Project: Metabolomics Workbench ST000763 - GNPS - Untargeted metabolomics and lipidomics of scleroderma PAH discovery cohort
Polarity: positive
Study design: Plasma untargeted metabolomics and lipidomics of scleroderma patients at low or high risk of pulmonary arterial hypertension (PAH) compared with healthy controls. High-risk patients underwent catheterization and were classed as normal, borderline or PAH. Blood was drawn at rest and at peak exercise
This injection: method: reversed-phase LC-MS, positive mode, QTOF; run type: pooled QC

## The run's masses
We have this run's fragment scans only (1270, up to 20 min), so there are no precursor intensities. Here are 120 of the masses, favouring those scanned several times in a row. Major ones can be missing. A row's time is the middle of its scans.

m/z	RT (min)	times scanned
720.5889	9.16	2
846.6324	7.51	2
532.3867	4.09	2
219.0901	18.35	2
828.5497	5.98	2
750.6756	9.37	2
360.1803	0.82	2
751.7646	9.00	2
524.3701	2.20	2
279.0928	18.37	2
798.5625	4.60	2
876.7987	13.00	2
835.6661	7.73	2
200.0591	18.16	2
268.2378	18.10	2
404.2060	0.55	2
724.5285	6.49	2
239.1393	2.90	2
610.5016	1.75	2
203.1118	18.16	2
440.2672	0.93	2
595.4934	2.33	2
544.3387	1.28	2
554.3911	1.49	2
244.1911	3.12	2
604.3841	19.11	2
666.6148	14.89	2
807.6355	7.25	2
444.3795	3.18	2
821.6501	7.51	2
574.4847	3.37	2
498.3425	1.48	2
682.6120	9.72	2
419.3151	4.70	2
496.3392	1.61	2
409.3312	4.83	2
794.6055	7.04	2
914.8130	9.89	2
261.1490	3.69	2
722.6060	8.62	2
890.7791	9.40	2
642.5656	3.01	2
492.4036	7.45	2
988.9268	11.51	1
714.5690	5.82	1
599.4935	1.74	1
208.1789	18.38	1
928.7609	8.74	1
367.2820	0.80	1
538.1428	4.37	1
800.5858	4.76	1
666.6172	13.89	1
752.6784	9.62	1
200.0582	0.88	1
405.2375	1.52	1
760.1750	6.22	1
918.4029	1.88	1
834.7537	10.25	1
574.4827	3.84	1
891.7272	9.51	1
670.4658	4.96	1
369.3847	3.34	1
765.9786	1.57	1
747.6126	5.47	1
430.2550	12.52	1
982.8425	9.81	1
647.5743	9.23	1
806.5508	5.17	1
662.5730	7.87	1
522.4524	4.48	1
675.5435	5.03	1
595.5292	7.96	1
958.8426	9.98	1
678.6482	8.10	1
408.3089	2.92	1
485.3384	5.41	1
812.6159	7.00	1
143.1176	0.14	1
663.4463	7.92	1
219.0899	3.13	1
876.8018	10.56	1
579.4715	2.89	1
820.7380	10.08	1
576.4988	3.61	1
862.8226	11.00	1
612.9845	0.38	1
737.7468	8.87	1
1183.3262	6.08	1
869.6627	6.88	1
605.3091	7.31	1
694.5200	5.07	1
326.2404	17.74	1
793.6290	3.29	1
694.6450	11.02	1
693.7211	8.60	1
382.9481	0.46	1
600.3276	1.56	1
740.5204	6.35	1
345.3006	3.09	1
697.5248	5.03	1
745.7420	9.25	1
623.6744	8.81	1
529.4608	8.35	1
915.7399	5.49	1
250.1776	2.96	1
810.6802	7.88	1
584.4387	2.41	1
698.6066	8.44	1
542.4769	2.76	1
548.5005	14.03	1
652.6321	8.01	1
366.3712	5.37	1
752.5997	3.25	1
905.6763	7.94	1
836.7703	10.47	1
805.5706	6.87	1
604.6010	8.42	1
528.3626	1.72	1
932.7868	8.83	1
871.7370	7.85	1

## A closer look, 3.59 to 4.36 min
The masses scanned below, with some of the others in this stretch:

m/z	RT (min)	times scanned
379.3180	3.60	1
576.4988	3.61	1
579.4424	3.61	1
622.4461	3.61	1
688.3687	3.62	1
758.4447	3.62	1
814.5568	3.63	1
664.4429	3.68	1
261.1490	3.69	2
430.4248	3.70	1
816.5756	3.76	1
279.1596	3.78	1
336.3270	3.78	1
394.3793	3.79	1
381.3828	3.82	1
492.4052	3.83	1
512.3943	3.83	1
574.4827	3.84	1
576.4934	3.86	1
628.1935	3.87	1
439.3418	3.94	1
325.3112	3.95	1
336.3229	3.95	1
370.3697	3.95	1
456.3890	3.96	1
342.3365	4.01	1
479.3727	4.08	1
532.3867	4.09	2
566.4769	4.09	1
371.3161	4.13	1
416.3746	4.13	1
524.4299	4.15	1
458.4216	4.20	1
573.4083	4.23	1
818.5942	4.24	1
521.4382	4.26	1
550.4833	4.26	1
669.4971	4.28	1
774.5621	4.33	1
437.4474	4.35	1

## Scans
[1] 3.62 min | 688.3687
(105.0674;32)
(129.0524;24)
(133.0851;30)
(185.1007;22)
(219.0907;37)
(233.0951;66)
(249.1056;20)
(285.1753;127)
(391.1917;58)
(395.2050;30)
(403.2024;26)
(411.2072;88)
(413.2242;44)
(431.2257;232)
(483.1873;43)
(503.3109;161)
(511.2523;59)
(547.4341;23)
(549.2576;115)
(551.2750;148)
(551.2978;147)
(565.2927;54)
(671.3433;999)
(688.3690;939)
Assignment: Precursor loses NH3 to 671.3433. Candidate ion formulas, none certain: C32H59NNaO11S+ 0.26.

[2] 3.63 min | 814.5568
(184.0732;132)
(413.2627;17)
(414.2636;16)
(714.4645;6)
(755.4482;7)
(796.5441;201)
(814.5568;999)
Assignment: Best ion formula, uncertain: C44H81NO10P+.

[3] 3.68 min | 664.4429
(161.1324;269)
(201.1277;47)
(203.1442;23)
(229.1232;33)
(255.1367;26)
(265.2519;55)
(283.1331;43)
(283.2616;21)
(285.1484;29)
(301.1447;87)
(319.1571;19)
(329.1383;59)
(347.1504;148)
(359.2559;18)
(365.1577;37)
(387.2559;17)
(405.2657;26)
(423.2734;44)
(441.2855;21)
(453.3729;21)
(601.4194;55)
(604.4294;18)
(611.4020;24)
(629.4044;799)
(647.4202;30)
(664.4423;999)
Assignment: Best ion formula, uncertain: C37H62NO9+. Estimated probability 0.64.
Fragment ions:
m/z 161.1324 C12H17+
m/z 201.1277 C14H17O+
m/z 229.1232 C15H17O2+
m/z 265.2519 C18H33O+
m/z 283.1331 C18H19O3+
m/z 301.1447 C18H21O4+
m/z 329.1383 C19H21O5+
m/z 347.1504 C19H23O6+
m/z 423.2734 C24H39O6+
m/z 629.4044 C37H57O8+ (H2O + NH3 lost)
m/z 664.4423 C37H62NO9+ (precursor)

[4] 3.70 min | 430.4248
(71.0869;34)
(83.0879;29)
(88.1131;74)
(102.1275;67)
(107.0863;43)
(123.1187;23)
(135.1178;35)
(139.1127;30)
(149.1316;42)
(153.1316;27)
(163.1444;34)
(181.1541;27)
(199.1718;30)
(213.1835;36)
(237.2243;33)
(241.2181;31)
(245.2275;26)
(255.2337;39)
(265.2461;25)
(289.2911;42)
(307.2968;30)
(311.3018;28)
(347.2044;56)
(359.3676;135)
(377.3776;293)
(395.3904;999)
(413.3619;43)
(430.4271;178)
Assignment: Likely formula C26H52O3 ([M+NH4]+, ion C26H56NO3+). Estimated probability 0.95. Likely class: Fatty Acyls.
Fragment ions:
m/z 107.0863 C8H11+
m/z 359.3676 C26H47+
m/z 377.3776 C26H49O+ (2 H2O + NH3 lost)
m/z 395.3904 C26H51O2+ (H2O + NH3 lost)
m/z 430.4271 C26H56NO3+ (precursor)
Chance of each structure for C26H52O3 [M+NH4]+:
16-hydroxyhexacosanoic acid, CCCCCCCCCCC(O)CCCCCCCCCCCCCCC(=O)O: 0.05
17-hydroxyhexacosanoic acid, CCCCCCCCCC(O)CCCCCCCCCCCCCCCC(=O)O: 0.04
15-hydroxyhexacosanoic acid, CCCCCCCCCCCC(O)CCCCCCCCCCCCCC(=O)O: 0.04
14-hydroxyhexacosanoic acid, CCCCCCCCCCCCC(O)CCCCCCCCCCCCC(=O)O: 0.04
20-hydroxyhexacosanoic acid, CCCCCCC(O)CCCCCCCCCCCCCCCCCCC(=O)O: 0.04
none of these: 0.79

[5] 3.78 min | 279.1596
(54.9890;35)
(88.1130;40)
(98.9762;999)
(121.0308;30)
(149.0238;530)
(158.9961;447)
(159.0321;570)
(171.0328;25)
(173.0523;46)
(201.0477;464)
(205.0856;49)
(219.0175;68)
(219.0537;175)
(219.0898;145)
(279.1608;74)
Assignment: Reads as calcium adduct ion (CaC10H27N2O4+). Estimated probability 0.73.

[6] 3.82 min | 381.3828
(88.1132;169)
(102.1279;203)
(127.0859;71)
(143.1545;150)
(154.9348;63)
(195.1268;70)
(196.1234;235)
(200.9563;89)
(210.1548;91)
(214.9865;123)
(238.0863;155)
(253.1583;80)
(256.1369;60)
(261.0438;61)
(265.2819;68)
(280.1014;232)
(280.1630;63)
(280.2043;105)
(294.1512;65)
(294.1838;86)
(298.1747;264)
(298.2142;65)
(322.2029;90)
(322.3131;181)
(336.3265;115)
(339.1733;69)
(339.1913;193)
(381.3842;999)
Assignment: Precursor loses C2H7N to 336.3265. Low-mass fragments fit 143.1545 C8H19N2+, 102.1279 C6H16N+, 88.1132 C5H14N+.

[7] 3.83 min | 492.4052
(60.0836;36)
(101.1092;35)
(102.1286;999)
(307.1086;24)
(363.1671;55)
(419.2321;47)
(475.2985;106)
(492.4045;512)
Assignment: Low-mass fragments fit 102.1286 C6H16N+. Candidate ion formulas, none certain: C30H54NO4+ 0.41.

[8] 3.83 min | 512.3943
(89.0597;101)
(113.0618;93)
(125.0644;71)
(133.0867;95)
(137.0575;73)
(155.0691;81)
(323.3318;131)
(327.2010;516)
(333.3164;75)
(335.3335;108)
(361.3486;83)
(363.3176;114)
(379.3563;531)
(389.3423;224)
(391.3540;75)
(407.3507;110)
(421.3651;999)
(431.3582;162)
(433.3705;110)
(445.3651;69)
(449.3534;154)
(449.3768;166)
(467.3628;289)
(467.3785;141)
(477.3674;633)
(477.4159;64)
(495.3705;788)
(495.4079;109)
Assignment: Ion formula C29H54NO6+; adduct and structure open. A better scan would help confirm this.

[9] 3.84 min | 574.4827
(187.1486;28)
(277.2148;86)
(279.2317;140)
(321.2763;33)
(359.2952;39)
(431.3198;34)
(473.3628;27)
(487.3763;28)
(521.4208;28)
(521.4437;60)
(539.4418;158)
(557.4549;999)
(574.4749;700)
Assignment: Candidate ion formulas, none certain: C36H64NO4+ 0.85. The first would be C36H60O4 as [M+NH4]+. If C36H64NO4+: fragment formulas: 557.4549 C36H61O4+, 279.2317 C18H31O2+.

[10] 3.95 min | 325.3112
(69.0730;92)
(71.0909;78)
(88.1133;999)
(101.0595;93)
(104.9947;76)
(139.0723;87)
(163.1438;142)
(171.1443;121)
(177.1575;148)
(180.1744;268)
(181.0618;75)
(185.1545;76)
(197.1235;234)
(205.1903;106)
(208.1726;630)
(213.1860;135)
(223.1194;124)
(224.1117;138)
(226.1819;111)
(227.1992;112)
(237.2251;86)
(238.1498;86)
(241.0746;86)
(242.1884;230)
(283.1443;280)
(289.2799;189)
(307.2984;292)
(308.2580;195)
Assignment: Unknown.

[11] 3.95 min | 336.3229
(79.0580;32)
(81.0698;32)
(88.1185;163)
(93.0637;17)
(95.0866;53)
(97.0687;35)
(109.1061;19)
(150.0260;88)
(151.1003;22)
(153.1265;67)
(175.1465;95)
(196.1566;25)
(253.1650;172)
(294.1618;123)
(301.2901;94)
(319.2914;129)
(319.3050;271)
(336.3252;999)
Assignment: Low-mass fragments fit 95.0866 C7H11+, 81.0698 C6H9+.

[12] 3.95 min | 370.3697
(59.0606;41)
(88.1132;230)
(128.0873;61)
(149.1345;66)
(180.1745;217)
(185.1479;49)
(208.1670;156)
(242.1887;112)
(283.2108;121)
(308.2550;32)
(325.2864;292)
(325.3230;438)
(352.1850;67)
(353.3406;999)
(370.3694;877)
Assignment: Best ion formula, uncertain: C23H48NO2+. A better scan would help confirm this. Estimated probability 0.73.
Fragment ions:
m/z 88.1132 C5H14N+
m/z 180.1745 C12H22N+
m/z 353.3406 C23H45O2+ (NH3 lost)
m/z 370.3694 C23H48NO2+ (precursor)

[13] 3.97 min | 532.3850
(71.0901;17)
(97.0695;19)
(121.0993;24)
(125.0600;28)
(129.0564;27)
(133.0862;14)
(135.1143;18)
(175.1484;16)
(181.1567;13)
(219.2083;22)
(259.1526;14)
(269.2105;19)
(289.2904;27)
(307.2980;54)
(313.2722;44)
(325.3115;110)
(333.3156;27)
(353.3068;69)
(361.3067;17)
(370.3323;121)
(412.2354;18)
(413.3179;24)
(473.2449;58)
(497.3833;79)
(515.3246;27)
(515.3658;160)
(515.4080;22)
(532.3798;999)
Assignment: Precursor loses C6H10O5 to 370.3323.

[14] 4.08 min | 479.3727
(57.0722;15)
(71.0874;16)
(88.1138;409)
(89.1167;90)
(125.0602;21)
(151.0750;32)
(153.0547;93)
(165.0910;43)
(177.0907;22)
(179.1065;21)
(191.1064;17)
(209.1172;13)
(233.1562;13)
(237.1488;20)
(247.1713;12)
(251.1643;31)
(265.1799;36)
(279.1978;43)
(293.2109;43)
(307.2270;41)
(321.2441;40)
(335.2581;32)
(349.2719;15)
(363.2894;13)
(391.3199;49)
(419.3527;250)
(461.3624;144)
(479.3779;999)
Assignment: Precursor loses H2O to 461.3624, C2H4O2 to 419.3527. Low-mass fragments fit 125.0602 C7H9O2+.

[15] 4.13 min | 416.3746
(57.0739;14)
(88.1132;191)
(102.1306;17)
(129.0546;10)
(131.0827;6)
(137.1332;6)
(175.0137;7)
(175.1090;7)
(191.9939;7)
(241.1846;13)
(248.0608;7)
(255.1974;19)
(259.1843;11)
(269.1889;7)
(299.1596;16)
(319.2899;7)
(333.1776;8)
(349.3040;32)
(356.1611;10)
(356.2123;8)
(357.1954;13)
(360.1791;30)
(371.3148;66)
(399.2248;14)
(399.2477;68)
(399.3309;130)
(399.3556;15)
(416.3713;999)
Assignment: Best ion formula, uncertain: C24H50NO4+. A better scan would help confirm this.

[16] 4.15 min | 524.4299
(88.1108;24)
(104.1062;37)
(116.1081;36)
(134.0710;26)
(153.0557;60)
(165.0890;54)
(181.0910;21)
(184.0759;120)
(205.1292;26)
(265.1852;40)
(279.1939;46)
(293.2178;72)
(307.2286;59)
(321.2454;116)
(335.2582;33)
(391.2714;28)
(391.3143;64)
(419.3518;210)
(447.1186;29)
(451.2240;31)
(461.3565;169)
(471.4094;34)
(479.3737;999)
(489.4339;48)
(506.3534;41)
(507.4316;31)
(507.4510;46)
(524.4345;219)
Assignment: Precursor loses C2H7N to 479.3737. Low-mass fragments fit 153.0557 C8H9O3+.

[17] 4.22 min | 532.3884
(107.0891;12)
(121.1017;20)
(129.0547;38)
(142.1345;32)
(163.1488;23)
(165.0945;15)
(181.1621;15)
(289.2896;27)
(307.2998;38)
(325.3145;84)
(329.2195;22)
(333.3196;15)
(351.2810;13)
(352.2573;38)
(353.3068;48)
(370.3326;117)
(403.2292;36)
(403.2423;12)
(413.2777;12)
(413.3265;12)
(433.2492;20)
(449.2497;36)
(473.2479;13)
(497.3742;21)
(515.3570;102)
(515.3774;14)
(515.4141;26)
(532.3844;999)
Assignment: Low-mass fragments fit 163.1488 C12H19+, 121.1017 C9H13+.

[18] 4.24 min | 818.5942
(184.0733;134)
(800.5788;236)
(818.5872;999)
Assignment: Likely formula C44H84NO10P ([M+H]+, ion C44H85NO10P+). Estimated probability 0.80. Likely class: Glycerophospholipids.
Fragment ions:
m/z 184.0733 C5H15NO4P+
m/z 800.5788 C44H83NO9P+ (H2O lost)
m/z 818.5872 C44H85NO10P+ (precursor)

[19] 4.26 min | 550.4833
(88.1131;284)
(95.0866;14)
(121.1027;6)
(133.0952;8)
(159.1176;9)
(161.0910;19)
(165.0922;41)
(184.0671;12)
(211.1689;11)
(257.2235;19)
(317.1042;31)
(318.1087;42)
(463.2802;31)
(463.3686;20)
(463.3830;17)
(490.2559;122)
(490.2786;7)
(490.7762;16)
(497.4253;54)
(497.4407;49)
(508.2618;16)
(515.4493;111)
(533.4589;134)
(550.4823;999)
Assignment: Precursor loses NH3 to 533.4589, H2O + NH3 to 515.4493. Low-mass fragments fit 165.0922 C10H13O2+, 88.1131 C5H14N+.

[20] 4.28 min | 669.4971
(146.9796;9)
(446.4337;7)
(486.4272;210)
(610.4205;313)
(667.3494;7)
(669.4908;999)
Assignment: Tentatively the lipid SM 30:1;O2 (C35H71N2O6P, [M+Na]+). Estimated probability 0.54.
Fragment ions:
m/z 486.4272 C30H57NNaO2+
m/z 610.4205 C32H62NNaO6P+ (C3H9N lost)
m/z 669.4908 C35H71N2NaO6P+ (precursor)

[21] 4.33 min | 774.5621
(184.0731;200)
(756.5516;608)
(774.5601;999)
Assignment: Probably PC 34:2;O, C42H80NO9P, as [M+H]+. Estimated probability 0.75.
Fragment ions:
m/z 184.0731 C5H15NO4P+
m/z 756.5516 C42H79NO8P+ (H2O lost)
m/z 774.5601 C42H81NO9P+ (precursor)

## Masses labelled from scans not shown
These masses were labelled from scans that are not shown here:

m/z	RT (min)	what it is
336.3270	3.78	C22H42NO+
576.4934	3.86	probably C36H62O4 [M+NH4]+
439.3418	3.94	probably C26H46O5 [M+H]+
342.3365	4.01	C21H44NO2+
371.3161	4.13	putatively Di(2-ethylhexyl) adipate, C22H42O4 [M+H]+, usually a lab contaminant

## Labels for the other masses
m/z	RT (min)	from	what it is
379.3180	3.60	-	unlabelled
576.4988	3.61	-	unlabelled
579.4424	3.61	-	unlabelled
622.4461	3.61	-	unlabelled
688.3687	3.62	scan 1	unlabelled
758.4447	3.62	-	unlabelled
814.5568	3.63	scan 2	tentatively C44H81NO10P+
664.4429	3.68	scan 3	tentatively C37H62NO9+
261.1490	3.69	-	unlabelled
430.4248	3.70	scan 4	probably C26H52O3 [M+NH4]+
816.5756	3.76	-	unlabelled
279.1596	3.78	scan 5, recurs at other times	probably a calcium adduct ion (perhaps background, or a peak's tail)
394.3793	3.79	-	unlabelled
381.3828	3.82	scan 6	unlabelled
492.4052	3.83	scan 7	unlabelled
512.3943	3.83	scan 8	probably C29H54NO6+
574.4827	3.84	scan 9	unlabelled
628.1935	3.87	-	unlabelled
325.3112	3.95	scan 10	unlabelled
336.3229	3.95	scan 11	unlabelled
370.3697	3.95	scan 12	tentatively C23H48NO2+
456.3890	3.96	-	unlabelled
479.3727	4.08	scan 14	unlabelled
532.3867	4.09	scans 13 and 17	unlabelled
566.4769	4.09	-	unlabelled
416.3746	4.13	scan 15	tentatively C24H50NO4+
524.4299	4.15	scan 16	unlabelled
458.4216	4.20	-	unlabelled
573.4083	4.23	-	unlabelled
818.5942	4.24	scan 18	probably C44H84NO10P [M+H]+
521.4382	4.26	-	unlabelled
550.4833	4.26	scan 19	unlabelled
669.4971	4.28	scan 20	tentatively SM 30:1;O2, C35H71N2O6P [M+Na]+
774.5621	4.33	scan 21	likely PC 34:2;O, C42H80NO9P [M+H]+
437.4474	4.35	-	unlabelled